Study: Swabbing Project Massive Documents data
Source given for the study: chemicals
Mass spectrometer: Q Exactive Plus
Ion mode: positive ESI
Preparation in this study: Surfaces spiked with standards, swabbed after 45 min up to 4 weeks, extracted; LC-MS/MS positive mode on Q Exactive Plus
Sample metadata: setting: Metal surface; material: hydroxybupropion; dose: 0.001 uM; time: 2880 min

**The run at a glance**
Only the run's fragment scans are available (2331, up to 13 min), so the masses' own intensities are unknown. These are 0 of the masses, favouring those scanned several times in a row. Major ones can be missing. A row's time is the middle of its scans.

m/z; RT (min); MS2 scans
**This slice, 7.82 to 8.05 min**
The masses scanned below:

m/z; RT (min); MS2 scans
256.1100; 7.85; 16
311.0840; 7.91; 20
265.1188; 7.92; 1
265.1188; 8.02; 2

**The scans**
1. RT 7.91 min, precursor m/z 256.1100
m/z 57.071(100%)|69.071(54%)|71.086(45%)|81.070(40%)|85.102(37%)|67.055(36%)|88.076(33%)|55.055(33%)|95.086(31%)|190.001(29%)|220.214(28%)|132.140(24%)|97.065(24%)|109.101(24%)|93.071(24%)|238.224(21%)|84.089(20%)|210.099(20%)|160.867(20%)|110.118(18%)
Ion formula probably C13H19ClNO2+. A better scan would help confirm this.
Peak assignments:
109.101 C8H13+
97.065 C6H9O+
95.086 C7H11+
93.071 C7H9+
88.076 C4H10NO+
85.102 C6H13+
81.070 C6H9+
71.086 C5H11+
69.071 C5H9+
67.055 C5H7+
57.071 C4H9+
55.055 C4H7+

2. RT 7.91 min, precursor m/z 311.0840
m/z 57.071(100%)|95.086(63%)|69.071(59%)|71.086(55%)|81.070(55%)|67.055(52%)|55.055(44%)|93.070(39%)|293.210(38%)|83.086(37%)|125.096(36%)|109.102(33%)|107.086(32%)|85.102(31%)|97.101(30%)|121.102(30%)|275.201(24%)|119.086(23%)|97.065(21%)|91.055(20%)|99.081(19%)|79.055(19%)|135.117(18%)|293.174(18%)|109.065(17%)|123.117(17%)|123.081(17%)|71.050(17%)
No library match. Ranked ion formulas (unconfirmed): C19H16ClO2+, score 0.44; C18H16O3P+, score 0.43. Fragments with one fitting formula: 119.086 C9H11+, 109.102 C8H13+, 107.086 C8H11+, 97.101 C7H13+, 95.086 C7H11+, 93.070 C7H9+, 91.055 C7H7+, 85.102 C6H13+, 83.086 C6H11+, 81.070 C6H9+, 79.055 C6H7+, 71.086 C5H11+, 71.050 C4H7O+, 69.071 C5H9+, 67.055 C5H7+, 57.071 C4H9+, 55.055 C4H7+. Possible markers: 91.055 (benzyl or tropylium).

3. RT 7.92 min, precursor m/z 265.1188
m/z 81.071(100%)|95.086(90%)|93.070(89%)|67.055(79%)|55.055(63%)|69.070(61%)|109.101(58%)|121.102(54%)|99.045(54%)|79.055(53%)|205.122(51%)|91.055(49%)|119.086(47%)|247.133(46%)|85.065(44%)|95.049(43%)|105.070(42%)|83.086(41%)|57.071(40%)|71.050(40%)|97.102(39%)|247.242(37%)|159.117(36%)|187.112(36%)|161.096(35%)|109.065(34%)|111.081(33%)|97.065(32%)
Likely Phenylacetylglutamine, NC(=O)CCC(NC(=O)Cc1ccccc1)C(=O)O (C13H16N2O4, [M+H]+). Class: Carboxylic acids and derivatives. A better scan would help confirm this.
Peak assignments:
161.096 C11H13O+
159.117 C12H15+
119.086 C9H11+
111.081 C7H11O+
109.101 C8H13+
109.065 C7H9O+
105.070 C8H9+
99.045 C5H7O2+
97.102 C7H13+
97.065 C6H9O+
95.086 C7H11+
95.049 C6H7O+
93.070 C7H9+ (*Cc1ccccc1)
91.055 C7H7+ benzyl/tropylium
85.065 C5H9O+
83.086 C6H11+
81.071 C6H9+
79.055 C6H7+ (*c1ccccc1)
71.050 C4H7O+
69.070 C5H9+
67.055 C5H7+
57.071 C4H9+
55.055 C4H7+
Possible structures for C13H16N2O4 [M+H]+ (probability):
Phenylacetylglutamine, NC(=O)CCC(NC(=O)Cc1ccccc1)C(=O)O: 75%
other: 25%

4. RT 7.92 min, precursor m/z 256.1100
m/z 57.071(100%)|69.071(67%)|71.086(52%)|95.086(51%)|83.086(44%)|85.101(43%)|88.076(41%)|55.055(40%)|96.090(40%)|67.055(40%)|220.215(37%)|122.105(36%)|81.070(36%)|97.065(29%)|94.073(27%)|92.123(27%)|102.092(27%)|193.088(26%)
Ion C13H19ClNO2+, likely [M+H]+ of C13H18ClNO2; structure open. A better scan would help confirm this.
Peak assignments:
102.092 C5H12NO+
97.065 C6H9O+
95.086 C7H11+
88.076 C4H10NO+
85.101 C6H13+
83.086 C6H11+
81.070 C6H9+
71.086 C5H11+
69.071 C5H9+
67.055 C5H7+
57.071 C4H9+
55.055 C4H7+

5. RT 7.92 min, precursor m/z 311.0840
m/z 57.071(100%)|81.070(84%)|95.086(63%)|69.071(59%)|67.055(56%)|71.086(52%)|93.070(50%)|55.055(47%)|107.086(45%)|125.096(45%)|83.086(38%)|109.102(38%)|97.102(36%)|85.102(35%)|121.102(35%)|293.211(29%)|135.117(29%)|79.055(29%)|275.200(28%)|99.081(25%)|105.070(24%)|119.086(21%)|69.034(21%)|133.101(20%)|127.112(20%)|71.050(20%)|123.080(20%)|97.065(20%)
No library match. Ranked ion formulas (unconfirmed): C19H16ClO2+, score 0.46; C18H16O3P+, score 0.45. Fragments with one fitting formula: 119.086 C9H11+, 109.102 C8H13+, 107.086 C8H11+, 105.070 C8H9+, 99.081 C6H11O+, 97.102 C7H13+, 95.086 C7H11+, 93.070 C7H9+, 85.102 C6H13+, 83.086 C6H11+, 81.070 C6H9+, 79.055 C6H7+, 71.086 C5H11+, 71.050 C4H7O+, 69.071 C5H9+, 69.034 C4H5O+, 67.055 C5H7+, 57.071 C4H9+, 55.055 C4H7+.

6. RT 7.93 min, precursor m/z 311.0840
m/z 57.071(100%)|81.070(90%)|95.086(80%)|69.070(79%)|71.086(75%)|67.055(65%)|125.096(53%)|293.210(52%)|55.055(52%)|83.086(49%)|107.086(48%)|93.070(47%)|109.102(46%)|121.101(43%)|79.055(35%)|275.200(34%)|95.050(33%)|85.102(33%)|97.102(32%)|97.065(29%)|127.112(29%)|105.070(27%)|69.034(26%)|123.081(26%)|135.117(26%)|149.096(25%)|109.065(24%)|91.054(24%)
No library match. Ranked ion formulas (unconfirmed): C19H16ClO2+, score 0.44; C18H16O3P+, score 0.43. Fragments with one fitting formula: 109.102 C8H13+, 107.086 C8H11+, 105.070 C8H9+, 97.102 C7H13+, 95.086 C7H11+, 95.050 C6H7O+, 93.070 C7H9+, 91.054 C7H7+, 85.102 C6H13+, 83.086 C6H11+, 81.070 C6H9+, 79.055 C6H7+, 71.086 C5H11+, 69.070 C5H9+, 69.034 C4H5O+, 67.055 C5H7+, 57.071 C4H9+, 55.055 C4H7+. Possible markers: 91.054 (benzyl or tropylium).

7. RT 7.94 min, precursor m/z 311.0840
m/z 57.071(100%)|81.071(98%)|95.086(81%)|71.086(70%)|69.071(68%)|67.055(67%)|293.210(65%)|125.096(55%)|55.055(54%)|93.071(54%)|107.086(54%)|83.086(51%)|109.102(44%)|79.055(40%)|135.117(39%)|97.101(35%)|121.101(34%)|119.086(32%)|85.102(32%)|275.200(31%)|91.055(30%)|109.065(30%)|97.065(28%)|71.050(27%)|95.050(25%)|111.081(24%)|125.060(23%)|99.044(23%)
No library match. Ranked ion formulas (unconfirmed): C19H16ClO2+, score 0.42; C18H16O3P+, score 0.42. Fragments with one fitting formula: 119.086 C9H11+, 109.102 C8H13+, 107.086 C8H11+, 97.101 C7H13+, 95.086 C7H11+, 93.071 C7H9+, 91.055 C7H7+, 85.102 C6H13+, 83.086 C6H11+, 81.071 C6H9+, 79.055 C6H7+, 71.086 C5H11+, 69.071 C5H9+, 67.055 C5H7+, 57.071 C4H9+, 55.055 C4H7+. Possible markers: 91.055 (benzyl or tropylium).

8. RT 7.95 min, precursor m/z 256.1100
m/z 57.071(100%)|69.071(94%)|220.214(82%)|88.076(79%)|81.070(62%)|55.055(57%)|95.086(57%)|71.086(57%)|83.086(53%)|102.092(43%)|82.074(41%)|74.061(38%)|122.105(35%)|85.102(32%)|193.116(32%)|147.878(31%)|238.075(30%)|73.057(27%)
Ion C13H19ClNO2+, likely [M+H]+ of C13H18ClNO2; structure open. A better scan would help confirm this.
Peak assignments:
238.075 C13H15ClO2+•
102.092 C5H12NO+
95.086 C7H11+
88.076 C4H10NO+
85.102 C6H13+
83.086 C6H11+
81.070 C6H9+
74.061 C3H8NO+
71.086 C5H11+
69.071 C5H9+
57.071 C4H9+
55.055 C4H7+

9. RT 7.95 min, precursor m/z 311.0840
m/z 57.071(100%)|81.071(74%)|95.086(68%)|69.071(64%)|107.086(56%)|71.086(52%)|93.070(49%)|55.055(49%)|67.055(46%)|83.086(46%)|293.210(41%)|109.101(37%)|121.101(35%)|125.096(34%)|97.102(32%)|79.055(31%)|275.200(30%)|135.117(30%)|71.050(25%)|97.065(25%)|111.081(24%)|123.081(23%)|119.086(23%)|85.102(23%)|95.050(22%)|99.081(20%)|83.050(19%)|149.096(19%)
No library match. Ranked ion formulas (unconfirmed): C19H16ClO2+, score 0.44; C18H16O3P+, score 0.43. Fragments with one fitting formula: 119.086 C9H11+, 109.101 C8H13+, 107.086 C8H11+, 97.102 C7H13+, 97.065 C6H9O+, 95.086 C7H11+, 93.070 C7H9+, 85.102 C6H13+, 83.086 C6H11+, 81.071 C6H9+, 79.055 C6H7+, 71.086 C5H11+, 71.050 C4H7O+, 69.071 C5H9+, 67.055 C5H7+, 57.071 C4H9+, 55.055 C4H7+.

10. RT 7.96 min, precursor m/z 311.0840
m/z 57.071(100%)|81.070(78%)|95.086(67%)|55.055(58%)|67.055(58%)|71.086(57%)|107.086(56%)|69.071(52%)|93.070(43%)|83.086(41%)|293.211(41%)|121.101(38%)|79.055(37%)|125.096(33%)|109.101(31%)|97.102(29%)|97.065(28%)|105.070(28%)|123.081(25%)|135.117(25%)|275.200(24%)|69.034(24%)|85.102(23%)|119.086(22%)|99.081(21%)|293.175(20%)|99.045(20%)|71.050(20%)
Ion formula probably C12H15N4O4S+. A better scan would help confirm this.
Peak assignments:
135.117 C10H15+
125.096 C8H13O+
123.081 C8H11O+
119.086 C9H11+
109.101 C8H13+
107.086 C8H11+
105.070 C8H9+
99.081 C6H11O+
99.045 C5H7O2+
97.065 C6H9O+
95.086 C7H11+
93.070 C7H9+
83.086 C6H11+
81.070 C6H9+
79.055 C6H7+
71.086 C5H11+
71.050 C4H7O+
69.071 C5H9+
69.034 C4H5O+
67.055 C5H7+
57.071 C4H9+
55.055 C4H7+

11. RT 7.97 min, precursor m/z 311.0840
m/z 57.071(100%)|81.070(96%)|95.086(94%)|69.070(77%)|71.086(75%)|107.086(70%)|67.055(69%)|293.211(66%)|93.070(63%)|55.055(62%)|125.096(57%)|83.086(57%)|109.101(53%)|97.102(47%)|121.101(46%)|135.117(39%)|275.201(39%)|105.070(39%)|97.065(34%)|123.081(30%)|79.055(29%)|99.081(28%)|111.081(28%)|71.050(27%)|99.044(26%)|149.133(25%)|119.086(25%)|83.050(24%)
Ion formula probably C12H15N4O4S+. A better scan would help confirm this.
Peak assignments:
135.117 C10H15+
125.096 C8H13O+
123.081 C8H11O+
119.086 C9H11+
111.081 C7H11O+
109.101 C8H13+
107.086 C8H11+
105.070 C8H9+
99.081 C6H11O+
99.044 C5H7O2+
97.065 C6H9O+
95.086 C7H11+
93.070 C7H9+
83.086 C6H11+
83.050 C5H7O+
81.070 C6H9+
79.055 C6H7+
71.086 C5H11+
71.050 C4H7O+
69.070 C5H9+
67.055 C5H7+
57.071 C4H9+
55.055 C4H7+

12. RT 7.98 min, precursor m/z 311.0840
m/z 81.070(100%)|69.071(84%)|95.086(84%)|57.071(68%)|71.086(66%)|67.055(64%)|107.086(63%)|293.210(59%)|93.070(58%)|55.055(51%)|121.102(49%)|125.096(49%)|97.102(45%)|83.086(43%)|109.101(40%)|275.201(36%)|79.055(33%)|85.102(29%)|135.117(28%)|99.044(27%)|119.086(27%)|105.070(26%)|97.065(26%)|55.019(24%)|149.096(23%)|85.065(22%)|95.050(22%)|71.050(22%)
Ion formula probably C12H15N4O4S+. A better scan would help confirm this.
Peak assignments:
149.096 C10H13O+
135.117 C10H15+
125.096 C8H13O+
119.086 C9H11+
109.101 C8H13+
107.086 C8H11+
105.070 C8H9+
99.044 C5H7O2+
97.065 C6H9O+
95.086 C7H11+
95.050 C6H7O+
93.070 C7H9+
85.065 C5H9O+
83.086 C6H11+
81.070 C6H9+
79.055 C6H7+
71.086 C5H11+
71.050 C4H7O+
69.071 C5H9+
67.055 C5H7+
57.071 C4H9+
55.055 C4H7+
55.019 C3H3O+

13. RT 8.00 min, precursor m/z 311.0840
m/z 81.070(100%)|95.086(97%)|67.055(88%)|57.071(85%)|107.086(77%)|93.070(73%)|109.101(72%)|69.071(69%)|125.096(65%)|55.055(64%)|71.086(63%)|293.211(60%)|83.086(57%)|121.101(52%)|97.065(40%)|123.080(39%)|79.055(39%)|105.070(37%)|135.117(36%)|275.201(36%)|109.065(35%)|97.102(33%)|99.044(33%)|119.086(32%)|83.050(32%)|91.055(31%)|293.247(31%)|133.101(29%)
Ion formula probably C12H15N4O4S+. A better scan would help confirm this.
Peak assignments:
135.117 C10H15+
133.101 C10H13+
125.096 C8H13O+
123.080 C8H11O+
119.086 C9H11+
109.101 C8H13+
109.065 C7H9O+
107.086 C8H11+
105.070 C8H9+
99.044 C5H7O2+
97.065 C6H9O+
95.086 C7H11+
93.070 C7H9+
91.055 C7H7+
83.086 C6H11+
83.050 C5H7O+
81.070 C6H9+
79.055 C6H7+
71.086 C5H11+
69.071 C5H9+
67.055 C5H7+
57.071 C4H9+
55.055 C4H7+

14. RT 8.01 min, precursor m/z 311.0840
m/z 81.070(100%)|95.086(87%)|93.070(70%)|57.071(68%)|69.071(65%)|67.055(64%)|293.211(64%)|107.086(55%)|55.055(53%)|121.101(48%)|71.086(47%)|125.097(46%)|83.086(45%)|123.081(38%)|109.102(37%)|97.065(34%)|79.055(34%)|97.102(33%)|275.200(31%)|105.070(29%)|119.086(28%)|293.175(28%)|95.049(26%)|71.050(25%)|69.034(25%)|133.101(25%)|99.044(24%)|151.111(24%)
Ion formula probably C12H15N4O4S+. A better scan would help confirm this.
Peak assignments:
151.111 C10H15O+
133.101 C10H13+
125.097 C8H13O+
123.081 C8H11O+
119.086 C9H11+
109.102 C8H13+
107.086 C8H11+
105.070 C8H9+
99.044 C5H7O2+
97.065 C6H9O+
95.086 C7H11+
95.049 C6H7O+
93.070 C7H9+
83.086 C6H11+
81.070 C6H9+
79.055 C6H7+
71.086 C5H11+
71.050 C4H7O+
69.071 C5H9+
69.034 C4H5O+
67.055 C5H7+
57.071 C4H9+
55.055 C4H7+

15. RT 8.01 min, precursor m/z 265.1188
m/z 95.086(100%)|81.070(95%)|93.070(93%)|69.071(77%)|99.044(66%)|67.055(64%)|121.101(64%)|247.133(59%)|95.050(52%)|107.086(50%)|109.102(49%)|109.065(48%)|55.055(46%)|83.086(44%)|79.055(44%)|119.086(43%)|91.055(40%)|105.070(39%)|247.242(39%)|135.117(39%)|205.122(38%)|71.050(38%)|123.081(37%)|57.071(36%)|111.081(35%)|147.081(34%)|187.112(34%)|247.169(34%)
Likely Phenylacetylglutamine, NC(=O)CCC(NC(=O)Cc1ccccc1)C(=O)O (C13H16N2O4, [M+H]+). Class: Carboxylic acids and derivatives. A better scan would help confirm this.
Peak assignments:
147.081 C10H11O+
135.117 C10H15+
123.081 C8H11O+
119.086 C9H11+
111.081 C7H11O+
109.102 C8H13+
109.065 C7H9O+
107.086 C8H11+
105.070 C8H9+
99.044 C5H7O2+
95.086 C7H11+
95.050 C6H7O+
93.070 C7H9+ (*Cc1ccccc1)
91.055 C7H7+ benzyl/tropylium
83.086 C6H11+
81.070 C6H9+
79.055 C6H7+ (*c1ccccc1)
71.050 C4H7O+
69.071 C5H9+
67.055 C5H7+
57.071 C4H9+
55.055 C4H7+
Possible structures for C13H16N2O4 [M+H]+ (probability):
Phenylacetylglutamine, NC(=O)CCC(NC(=O)Cc1ccccc1)C(=O)O: 75%
other: 25%

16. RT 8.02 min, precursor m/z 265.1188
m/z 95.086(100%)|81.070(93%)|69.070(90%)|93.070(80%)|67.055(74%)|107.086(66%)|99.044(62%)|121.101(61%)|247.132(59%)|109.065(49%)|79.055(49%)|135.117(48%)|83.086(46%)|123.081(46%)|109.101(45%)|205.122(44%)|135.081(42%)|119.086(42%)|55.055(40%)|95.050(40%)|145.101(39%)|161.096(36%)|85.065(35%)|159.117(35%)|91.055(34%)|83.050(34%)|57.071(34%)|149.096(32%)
Likely Phenylacetylglutamine, NC(=O)CCC(NC(=O)Cc1ccccc1)C(=O)O (C13H16N2O4, [M+H]+). Class: Carboxylic acids and derivatives. A better scan would help confirm this.
Peak assignments:
161.096 C11H13O+
159.117 C12H15+
149.096 C10H13O+
145.101 C11H13+
135.117 C10H15+
135.081 C9H11O+
123.081 C8H11O+
119.086 C9H11+
109.101 C8H13+
109.065 C7H9O+
107.086 C8H11+
99.044 C5H7O2+
95.086 C7H11+
95.050 C6H7O+
93.070 C7H9+ (*Cc1ccccc1)
91.055 C7H7+ benzyl/tropylium
85.065 C5H9O+
83.086 C6H11+
83.050 C5H7O+
81.070 C6H9+
79.055 C6H7+ (*c1ccccc1)
69.070 C5H9+
67.055 C5H7+
57.071 C4H9+
55.055 C4H7+
Possible structures for C13H16N2O4 [M+H]+ (probability):
Phenylacetylglutamine, NC(=O)CCC(NC(=O)Cc1ccccc1)C(=O)O: 75%
other: 25%

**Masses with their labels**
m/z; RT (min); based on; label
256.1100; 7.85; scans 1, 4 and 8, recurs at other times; probably C13H18ClNO2 [M+H]+ (perhaps background, or a peak's tail)
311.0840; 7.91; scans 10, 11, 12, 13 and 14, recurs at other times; tentatively C12H15N4O4S+ (perhaps background, or a peak's tail)
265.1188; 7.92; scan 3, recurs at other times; likely Phenylacetylglutamine, C13H16N2O4 [M+H]+ (perhaps background, or a peak's tail)
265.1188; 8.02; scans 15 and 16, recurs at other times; likely Phenylacetylglutamine, C13H16N2O4 [M+H]+ (perhaps background, or a peak's tail)